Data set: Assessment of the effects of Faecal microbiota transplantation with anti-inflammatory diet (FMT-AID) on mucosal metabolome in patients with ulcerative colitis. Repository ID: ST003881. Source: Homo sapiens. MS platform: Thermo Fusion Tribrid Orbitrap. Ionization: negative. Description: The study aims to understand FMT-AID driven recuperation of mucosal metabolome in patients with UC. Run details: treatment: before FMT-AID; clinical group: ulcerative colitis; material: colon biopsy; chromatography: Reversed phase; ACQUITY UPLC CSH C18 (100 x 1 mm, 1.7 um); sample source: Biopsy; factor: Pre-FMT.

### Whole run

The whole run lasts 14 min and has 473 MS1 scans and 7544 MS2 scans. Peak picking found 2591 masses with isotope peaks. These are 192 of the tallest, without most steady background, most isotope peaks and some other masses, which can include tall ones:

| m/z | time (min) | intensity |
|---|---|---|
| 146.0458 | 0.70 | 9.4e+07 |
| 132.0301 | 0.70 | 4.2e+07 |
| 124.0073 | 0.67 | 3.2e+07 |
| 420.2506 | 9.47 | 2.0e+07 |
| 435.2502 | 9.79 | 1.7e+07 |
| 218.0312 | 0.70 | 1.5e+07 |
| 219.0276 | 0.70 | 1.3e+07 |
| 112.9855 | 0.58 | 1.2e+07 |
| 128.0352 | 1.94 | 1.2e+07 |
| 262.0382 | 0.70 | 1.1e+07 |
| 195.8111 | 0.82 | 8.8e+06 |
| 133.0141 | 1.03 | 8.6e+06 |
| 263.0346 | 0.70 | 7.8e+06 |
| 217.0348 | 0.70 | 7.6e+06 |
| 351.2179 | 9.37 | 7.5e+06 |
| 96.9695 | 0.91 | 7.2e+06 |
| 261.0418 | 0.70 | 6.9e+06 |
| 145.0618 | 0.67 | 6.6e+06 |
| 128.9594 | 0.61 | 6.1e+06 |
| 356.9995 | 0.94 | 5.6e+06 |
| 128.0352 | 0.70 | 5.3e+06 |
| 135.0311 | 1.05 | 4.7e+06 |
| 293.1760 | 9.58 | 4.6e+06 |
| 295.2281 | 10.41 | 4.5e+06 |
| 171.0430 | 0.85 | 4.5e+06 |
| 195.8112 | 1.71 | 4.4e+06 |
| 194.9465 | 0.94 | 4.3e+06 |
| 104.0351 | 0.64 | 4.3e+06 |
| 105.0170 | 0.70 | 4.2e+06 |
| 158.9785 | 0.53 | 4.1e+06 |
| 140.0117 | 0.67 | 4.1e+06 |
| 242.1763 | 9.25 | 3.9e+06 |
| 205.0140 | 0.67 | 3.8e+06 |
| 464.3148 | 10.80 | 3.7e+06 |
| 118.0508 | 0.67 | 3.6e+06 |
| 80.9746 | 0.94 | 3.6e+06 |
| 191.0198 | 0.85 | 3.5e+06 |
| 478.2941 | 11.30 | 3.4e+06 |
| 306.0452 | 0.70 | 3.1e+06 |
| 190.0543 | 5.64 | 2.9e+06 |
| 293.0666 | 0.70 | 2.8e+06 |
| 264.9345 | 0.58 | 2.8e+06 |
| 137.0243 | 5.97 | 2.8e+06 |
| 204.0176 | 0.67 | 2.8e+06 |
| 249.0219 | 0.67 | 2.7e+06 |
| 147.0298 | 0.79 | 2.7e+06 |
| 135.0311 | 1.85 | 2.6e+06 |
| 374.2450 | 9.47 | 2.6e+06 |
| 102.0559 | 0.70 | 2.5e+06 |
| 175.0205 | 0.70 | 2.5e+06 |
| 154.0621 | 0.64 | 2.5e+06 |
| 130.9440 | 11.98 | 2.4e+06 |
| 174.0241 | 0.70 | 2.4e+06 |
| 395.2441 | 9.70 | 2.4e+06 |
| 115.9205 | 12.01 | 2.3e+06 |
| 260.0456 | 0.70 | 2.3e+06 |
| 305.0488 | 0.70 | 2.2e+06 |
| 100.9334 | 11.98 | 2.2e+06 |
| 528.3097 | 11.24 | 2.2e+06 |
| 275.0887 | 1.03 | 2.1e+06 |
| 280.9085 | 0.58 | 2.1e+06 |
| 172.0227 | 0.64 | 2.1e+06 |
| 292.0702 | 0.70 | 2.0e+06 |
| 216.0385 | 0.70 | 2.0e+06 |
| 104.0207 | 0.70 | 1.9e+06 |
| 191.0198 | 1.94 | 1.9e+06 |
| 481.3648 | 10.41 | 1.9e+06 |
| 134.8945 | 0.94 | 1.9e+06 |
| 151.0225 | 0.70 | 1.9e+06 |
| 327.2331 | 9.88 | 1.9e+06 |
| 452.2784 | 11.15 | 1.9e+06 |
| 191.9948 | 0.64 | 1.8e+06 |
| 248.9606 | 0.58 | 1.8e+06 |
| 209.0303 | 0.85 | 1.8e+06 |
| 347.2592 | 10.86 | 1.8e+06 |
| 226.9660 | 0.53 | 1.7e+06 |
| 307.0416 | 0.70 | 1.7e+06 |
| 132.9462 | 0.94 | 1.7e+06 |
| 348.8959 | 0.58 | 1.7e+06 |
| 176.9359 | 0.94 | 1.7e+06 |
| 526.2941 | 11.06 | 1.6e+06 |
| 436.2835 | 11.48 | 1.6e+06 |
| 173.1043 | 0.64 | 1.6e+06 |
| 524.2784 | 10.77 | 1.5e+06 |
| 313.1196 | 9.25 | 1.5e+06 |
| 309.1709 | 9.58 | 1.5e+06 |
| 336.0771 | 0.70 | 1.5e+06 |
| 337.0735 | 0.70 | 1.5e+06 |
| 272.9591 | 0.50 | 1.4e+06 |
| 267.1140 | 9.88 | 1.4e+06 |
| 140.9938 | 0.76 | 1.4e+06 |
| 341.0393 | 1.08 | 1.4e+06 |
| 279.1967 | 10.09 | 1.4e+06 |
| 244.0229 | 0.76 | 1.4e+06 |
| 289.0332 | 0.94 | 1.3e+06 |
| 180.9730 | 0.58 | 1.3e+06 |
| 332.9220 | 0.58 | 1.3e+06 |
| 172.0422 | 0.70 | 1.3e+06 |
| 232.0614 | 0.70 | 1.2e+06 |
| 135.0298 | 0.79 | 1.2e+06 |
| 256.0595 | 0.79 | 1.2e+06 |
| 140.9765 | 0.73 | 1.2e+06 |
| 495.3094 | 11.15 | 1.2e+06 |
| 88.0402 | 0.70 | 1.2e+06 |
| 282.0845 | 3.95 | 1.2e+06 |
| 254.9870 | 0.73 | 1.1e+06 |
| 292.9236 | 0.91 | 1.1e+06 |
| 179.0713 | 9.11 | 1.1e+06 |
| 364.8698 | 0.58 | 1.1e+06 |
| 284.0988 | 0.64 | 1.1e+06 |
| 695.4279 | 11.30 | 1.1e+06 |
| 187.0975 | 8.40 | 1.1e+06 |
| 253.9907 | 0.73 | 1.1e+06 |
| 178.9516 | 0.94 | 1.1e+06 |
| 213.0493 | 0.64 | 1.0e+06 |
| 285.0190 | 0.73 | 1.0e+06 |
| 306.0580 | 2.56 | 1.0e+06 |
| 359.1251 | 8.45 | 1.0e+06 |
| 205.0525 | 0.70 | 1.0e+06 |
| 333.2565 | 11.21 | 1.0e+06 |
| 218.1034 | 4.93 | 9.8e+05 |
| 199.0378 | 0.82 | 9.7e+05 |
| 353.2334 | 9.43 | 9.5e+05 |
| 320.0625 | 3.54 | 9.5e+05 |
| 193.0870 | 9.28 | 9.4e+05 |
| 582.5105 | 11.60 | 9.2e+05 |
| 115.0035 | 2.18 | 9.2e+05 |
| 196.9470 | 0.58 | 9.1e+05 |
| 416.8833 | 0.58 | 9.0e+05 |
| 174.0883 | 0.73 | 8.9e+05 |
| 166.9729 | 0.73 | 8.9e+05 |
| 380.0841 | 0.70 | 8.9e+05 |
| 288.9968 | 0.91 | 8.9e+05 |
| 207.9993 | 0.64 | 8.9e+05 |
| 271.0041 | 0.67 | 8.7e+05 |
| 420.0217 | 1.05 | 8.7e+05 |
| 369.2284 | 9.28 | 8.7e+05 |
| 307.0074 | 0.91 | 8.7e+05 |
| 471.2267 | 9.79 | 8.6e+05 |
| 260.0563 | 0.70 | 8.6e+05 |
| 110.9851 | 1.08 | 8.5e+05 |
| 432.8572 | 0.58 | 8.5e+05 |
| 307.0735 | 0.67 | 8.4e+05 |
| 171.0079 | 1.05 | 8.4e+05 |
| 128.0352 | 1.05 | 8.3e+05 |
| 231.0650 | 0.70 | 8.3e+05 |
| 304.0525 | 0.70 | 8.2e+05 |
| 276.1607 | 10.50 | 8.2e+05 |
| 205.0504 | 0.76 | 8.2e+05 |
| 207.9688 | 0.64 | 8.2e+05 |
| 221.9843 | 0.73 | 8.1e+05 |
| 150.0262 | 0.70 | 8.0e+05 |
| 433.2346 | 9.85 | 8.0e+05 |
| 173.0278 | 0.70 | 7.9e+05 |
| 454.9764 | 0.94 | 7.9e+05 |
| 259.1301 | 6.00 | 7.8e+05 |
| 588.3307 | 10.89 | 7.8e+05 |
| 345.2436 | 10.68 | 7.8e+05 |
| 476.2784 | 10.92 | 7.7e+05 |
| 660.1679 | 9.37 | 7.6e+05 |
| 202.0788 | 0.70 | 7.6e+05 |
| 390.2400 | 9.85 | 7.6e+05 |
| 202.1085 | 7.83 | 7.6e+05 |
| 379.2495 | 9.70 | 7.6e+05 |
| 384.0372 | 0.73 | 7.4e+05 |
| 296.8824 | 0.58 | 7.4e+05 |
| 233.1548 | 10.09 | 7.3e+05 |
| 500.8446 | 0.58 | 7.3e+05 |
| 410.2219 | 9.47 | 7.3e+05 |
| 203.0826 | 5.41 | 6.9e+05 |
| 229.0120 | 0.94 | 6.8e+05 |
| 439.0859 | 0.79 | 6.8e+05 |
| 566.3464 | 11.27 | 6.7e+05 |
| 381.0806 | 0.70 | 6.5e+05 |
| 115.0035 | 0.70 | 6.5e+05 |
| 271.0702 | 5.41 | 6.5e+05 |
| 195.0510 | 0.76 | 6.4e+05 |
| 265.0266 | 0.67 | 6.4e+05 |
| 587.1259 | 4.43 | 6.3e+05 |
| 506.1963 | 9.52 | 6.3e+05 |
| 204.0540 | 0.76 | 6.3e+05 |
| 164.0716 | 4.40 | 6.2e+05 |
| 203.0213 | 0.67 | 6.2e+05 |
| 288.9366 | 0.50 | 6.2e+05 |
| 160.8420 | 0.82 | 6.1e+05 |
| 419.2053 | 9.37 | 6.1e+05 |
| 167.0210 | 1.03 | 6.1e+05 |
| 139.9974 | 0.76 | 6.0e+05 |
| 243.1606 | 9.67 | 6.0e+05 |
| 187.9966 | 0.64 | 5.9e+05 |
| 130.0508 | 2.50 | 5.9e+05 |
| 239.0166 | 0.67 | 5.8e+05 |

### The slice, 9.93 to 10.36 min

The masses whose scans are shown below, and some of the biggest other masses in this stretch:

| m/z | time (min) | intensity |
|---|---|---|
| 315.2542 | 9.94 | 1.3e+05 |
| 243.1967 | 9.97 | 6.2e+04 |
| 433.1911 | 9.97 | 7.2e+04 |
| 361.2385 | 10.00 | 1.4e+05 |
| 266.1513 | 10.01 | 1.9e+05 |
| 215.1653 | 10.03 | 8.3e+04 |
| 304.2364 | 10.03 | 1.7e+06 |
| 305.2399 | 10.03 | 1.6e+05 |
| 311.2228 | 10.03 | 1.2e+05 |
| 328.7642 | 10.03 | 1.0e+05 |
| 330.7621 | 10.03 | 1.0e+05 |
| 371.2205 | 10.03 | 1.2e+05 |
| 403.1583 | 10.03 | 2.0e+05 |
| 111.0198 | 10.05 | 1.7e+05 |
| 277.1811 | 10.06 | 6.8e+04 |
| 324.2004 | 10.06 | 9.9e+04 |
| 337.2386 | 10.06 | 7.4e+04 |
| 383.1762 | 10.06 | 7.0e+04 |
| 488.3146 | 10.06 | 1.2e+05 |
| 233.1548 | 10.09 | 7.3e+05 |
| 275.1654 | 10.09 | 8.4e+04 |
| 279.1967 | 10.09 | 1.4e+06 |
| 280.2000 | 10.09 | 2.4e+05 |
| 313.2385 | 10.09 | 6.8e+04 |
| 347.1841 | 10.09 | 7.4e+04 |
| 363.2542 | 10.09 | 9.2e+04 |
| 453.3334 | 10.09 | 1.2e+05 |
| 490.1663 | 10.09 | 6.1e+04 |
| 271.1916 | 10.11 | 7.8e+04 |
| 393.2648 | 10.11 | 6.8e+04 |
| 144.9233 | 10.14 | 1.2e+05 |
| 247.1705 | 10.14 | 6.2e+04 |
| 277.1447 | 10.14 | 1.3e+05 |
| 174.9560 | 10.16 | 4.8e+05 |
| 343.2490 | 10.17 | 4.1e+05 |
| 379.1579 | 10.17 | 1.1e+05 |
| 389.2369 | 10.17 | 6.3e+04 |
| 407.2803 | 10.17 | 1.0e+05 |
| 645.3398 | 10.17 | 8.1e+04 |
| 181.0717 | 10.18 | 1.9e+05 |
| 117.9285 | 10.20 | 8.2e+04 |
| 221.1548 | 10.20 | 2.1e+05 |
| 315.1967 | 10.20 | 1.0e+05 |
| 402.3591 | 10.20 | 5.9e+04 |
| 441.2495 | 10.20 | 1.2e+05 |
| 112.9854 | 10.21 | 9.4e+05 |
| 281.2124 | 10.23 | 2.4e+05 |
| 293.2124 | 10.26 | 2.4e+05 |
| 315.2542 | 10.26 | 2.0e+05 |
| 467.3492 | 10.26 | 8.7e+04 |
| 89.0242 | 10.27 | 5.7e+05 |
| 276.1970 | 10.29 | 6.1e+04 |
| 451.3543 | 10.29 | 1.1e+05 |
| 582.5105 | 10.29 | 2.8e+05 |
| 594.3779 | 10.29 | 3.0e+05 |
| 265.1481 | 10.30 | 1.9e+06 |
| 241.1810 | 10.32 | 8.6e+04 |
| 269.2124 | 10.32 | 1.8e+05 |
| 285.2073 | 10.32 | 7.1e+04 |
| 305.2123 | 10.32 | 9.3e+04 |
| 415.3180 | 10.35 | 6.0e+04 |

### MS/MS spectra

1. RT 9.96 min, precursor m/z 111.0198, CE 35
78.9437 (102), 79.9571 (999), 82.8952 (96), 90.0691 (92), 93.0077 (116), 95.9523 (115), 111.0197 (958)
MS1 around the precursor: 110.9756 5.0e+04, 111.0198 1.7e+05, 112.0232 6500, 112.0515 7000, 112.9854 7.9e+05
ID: Likely inorganic or metal-containing ion.

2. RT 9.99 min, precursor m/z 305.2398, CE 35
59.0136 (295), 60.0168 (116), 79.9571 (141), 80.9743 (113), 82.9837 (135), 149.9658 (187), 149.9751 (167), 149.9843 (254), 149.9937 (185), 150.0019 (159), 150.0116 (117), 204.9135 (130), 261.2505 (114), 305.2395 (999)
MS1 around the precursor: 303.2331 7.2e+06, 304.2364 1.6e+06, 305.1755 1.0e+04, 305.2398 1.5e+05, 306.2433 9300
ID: Losses from the precursor: CO2 to 261.2505. Tentative composition C20H31O2-. The selected precursor is its M+2 isotope peak.

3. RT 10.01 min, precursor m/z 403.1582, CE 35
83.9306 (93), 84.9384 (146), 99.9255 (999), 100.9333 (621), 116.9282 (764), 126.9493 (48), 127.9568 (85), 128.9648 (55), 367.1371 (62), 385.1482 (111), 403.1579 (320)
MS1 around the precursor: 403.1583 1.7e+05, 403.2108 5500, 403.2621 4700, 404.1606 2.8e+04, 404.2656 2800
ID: Likely iron adduct ion: FeC18H34NO3Cl-.

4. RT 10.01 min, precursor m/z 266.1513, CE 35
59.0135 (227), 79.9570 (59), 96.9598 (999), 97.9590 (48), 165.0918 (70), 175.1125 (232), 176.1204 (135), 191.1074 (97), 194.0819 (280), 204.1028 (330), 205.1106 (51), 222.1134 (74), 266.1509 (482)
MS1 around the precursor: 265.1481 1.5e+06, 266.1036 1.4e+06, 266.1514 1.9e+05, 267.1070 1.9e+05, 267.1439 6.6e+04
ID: Likely Dodecyl sulfate, CCCCCCCCCCCCOS(=O)(=O)O or a close isomer (C12H26O4S, [M-H]-). The selected precursor is its M+1 isotope peak. The spectrum may be mixed.

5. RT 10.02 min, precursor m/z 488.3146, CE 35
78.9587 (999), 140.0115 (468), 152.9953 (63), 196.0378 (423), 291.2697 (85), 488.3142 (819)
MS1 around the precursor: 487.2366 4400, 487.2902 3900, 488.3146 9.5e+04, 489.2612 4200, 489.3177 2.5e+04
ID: Assigned product ions: 291.2697 C20H35O-, 196.0378 C5H11NO5P-, 152.9953 C3H6O5P-, 140.0115 C2H7NO4P-, 78.9587 O3P-. Tentatively the lipid LPE O-20:3 (C25H48NO6P, [M-H]-).

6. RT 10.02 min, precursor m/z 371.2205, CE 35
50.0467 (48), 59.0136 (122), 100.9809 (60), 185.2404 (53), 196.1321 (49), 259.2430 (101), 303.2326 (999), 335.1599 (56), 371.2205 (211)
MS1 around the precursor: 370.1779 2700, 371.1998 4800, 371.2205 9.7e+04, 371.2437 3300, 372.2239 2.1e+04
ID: Likely the lipid FA 20:4 (C20H32O2, [M-H+HCOONa]-). Another ion of the same compound would help confirm this.

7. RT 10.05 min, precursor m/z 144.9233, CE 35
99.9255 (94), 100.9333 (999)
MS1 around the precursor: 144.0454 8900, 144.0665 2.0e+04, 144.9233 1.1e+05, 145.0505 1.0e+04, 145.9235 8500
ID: Likely inorganic or metal-containing ion.

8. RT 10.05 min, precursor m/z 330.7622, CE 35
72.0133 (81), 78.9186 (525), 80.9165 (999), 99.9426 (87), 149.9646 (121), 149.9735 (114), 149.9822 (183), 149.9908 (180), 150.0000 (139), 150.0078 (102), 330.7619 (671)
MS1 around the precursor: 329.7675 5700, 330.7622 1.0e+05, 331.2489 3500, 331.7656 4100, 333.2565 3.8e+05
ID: Likely inorganic or metal-containing ion.

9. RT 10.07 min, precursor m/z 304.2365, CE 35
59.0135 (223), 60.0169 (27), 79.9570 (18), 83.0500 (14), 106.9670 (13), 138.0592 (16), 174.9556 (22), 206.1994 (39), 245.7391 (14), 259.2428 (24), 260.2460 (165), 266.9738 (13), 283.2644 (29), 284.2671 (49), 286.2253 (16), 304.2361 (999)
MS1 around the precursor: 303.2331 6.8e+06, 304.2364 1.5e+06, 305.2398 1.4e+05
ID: Losses from the precursor: CO2 to 260.2460. Composition C20H31O2-; not identified further. The selected precursor is its M+1 isotope peak.

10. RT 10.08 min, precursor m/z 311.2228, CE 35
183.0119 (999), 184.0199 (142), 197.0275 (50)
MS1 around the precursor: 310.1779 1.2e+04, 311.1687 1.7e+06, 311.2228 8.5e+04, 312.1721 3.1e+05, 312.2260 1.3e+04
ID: Composition C18H31O4-; not identified further. The spectrum may be mixed.

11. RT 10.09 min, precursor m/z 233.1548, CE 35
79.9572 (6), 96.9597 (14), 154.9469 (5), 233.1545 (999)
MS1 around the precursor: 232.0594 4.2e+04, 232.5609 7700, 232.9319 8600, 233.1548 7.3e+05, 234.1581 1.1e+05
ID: Composition C15H21O2-; not identified further. This scan alone may not settle the call.

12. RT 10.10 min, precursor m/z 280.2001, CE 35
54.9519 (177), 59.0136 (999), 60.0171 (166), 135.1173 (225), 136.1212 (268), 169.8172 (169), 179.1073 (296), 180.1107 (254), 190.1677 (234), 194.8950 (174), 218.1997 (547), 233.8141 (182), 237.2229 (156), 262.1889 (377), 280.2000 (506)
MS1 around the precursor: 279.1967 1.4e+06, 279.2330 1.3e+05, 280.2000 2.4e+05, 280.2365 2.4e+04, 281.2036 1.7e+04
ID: Losses from the precursor: H2O to 262.1889. Composition C17H27O3-; not identified further. The selected precursor is its M+1 isotope peak.

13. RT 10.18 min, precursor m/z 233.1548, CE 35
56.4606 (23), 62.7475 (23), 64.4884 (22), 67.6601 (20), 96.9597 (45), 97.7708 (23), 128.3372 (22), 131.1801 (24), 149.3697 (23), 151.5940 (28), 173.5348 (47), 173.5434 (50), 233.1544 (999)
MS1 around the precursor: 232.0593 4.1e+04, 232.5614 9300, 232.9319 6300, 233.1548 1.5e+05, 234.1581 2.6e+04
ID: Composition C15H21O2-; not identified further. This scan alone may not settle the call.

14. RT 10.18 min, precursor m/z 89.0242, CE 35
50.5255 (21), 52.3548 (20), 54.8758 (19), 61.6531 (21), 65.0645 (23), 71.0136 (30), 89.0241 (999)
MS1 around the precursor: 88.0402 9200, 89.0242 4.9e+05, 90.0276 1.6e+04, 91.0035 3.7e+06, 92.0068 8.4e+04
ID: Losses from the precursor: H2O to 71.0136. Composition C3H5O3-; not identified further. This scan alone may not settle the call.

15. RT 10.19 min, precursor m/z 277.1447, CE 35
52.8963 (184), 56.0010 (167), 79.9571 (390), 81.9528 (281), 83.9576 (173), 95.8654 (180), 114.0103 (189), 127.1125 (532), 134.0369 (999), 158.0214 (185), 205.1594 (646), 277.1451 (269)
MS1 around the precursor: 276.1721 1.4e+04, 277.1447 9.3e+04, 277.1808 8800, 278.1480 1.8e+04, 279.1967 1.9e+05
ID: C16H21O4-; most likely C16H22O4 as [M-H]-. No structure assigned. Likely class: Benzene and substituted derivatives. This scan alone may not settle the call.

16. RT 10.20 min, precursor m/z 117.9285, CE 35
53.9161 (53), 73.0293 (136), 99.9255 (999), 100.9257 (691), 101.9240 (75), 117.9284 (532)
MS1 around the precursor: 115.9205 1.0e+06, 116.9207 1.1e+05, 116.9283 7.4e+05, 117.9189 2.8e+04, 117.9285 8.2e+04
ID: Likely inorganic or metal-containing ion.

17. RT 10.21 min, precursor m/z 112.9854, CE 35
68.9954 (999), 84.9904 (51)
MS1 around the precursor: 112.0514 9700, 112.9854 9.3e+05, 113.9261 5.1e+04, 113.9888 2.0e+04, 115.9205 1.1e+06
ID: Losses from the precursor: CO2 to 68.9954. Assigned product ions: 84.9904 CF3O-, 68.9954 CF3-. [M-H]- of C2HF3O2; best candidate, uncertain: Trifluoroacetic acid, O=C(O)C(F)(F)F.
Structure candidates for C2HF3O2 [M-H]-, most likely first:
Trifluoroacetic acid, O=C(O)C(F)(F)F, p=0.54
none of these, p=0.46

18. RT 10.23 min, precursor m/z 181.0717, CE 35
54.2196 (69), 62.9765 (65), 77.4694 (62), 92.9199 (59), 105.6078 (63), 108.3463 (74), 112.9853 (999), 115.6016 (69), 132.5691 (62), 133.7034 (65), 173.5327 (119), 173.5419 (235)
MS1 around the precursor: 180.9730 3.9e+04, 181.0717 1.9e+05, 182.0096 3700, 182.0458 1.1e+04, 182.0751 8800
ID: Tentative composition C6H13O6-. Much of the strong signal is not assigned to this ion.

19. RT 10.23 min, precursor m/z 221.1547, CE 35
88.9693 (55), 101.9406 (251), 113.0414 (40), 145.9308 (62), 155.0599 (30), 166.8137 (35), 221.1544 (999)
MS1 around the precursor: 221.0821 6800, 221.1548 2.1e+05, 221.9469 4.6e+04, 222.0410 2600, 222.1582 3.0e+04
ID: Tentative composition C14H21O2-.

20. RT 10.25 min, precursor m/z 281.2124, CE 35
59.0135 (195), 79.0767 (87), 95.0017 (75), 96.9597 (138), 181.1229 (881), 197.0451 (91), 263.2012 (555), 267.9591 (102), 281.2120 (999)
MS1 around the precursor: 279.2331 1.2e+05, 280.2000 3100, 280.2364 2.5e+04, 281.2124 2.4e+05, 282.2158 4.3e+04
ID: Losses from the precursor: H2O to 263.2012. Likely the lipid FA 17:2;O (C17H30O3, [M-H]-).

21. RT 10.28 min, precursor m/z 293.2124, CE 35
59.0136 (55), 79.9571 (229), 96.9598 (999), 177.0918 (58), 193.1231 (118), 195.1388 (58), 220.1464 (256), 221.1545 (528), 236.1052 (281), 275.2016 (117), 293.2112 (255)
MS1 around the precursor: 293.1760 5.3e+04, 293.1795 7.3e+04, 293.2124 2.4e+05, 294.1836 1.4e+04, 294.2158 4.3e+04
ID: Losses from the precursor: H2O to 275.2016. C18H29O3-; most likely C18H30O3 as [M-H]-. No structure assigned.

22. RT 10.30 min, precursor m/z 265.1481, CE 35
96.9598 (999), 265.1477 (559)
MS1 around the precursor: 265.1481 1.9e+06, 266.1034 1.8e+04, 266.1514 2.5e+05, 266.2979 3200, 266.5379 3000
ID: Likely Dodecyl sulfate, CCCCCCCCCCCCOS(=O)(=O)O or a close isomer (C12H26O4S, [M-H]-). Likely class: Organic sulfuric acids and derivatives.

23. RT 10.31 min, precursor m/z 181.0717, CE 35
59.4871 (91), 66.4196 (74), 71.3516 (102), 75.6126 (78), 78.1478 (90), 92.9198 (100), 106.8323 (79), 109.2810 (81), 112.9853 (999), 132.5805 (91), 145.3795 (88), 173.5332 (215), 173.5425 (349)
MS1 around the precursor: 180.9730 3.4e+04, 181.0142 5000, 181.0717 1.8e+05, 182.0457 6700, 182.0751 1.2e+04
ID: Tentative composition C6H13O6-. This scan alone may not settle the call. Much of the strong signal is not assigned to this ion.

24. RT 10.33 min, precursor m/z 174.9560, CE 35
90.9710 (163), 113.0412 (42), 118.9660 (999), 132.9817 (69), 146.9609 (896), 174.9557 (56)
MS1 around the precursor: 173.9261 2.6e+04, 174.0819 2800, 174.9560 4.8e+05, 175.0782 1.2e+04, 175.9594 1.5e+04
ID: Likely calcium adduct ion: CaC3H3O6-.

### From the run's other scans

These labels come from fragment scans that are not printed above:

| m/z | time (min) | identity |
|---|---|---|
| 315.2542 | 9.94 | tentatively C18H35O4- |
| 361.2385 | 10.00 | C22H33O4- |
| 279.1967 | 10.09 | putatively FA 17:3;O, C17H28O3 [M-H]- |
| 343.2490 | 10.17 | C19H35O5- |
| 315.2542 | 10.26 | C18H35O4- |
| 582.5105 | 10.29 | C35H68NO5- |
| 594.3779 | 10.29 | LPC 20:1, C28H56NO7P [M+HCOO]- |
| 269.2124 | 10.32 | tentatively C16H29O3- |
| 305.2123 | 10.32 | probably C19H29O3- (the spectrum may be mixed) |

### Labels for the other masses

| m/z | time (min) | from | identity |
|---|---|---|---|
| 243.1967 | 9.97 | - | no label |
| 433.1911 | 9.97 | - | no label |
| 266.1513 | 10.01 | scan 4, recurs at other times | perhaps an isotope peak of C12H25O4S- (perhaps background, or a peak's tail) |
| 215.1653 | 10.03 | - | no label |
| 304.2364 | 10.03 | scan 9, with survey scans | probably an isotope peak of 303.2331 |
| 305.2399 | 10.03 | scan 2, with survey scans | probably an isotope peak of 303.2331 |
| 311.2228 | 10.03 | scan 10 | probably C18H31O4- (the spectrum may be mixed) |
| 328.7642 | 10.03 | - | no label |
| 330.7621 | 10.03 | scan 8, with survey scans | probably an isotope peak of 328.7642 |
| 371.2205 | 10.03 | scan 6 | likely FA 20:4, C20H32O2 [M-H+HCOONa]- |
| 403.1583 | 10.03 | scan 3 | probably an iron adduct ion |
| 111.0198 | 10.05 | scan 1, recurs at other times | probably an inorganic or metal-containing ion (perhaps background, or a peak's tail) |
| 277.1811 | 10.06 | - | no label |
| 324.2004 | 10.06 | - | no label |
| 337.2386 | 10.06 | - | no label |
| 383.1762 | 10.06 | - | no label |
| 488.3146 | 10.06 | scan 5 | tentatively LPE O-20:3, C25H48NO6P [M-H]- |
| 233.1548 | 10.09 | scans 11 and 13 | probably C15H21O2- |
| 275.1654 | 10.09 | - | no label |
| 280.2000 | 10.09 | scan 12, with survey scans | probably an isotope peak of 279.1967 |
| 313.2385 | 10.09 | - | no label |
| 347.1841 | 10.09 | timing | probably [M-H+HCOONa]- of the molecule that gives 279.1967 (putatively FA 17:3;O) |
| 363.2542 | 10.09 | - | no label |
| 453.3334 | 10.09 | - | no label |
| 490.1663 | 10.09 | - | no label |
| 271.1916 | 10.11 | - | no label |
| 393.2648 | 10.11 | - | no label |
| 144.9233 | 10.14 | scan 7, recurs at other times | probably an inorganic or metal-containing ion (perhaps background, or a peak's tail) |
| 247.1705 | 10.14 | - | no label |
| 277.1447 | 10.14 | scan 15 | probably C16H22O4 [M-H]- |
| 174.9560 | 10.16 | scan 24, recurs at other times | probably a calcium adduct ion (perhaps background, or a peak's tail) |
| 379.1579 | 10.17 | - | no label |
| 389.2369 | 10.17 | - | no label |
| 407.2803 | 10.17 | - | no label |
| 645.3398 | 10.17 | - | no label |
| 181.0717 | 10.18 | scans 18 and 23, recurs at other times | tentatively C6H13O6- (the spectrum may be mixed) (perhaps background, or a peak's tail) |
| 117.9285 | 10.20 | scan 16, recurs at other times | probably an inorganic or metal-containing ion (perhaps background, or a peak's tail) |
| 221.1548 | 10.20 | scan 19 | tentatively C14H21O2- |
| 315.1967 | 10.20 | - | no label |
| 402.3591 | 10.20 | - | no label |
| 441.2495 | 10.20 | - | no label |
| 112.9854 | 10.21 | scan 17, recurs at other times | tentatively Trifluoroacetic acid, C2HF3O2 [M-H]-, usually a lab contaminant (perhaps background, or a peak's tail) |
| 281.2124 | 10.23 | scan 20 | likely FA 17:2;O, C17H30O3 [M-H]- |
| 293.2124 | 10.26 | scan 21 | probably C18H30O3 [M-H]- |
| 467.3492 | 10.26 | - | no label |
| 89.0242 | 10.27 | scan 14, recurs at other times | probably C3H5O3- (perhaps background, or a peak's tail) |
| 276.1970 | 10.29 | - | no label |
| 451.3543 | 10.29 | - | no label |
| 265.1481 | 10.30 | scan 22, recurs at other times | likely Dodecyl sulfate or an isomer, C12H26O4S [M-H]-, usually a lab contaminant (perhaps background, or a peak's tail) |
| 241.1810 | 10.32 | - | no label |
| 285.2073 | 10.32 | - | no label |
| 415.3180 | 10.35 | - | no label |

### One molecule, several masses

- At 10.09 min, 2 masses probably come from one molecule, putatively FA 17:3;O (C17H28O3): 279.1967 [M-H]- and 347.1841 [M-H+HCOONa]-.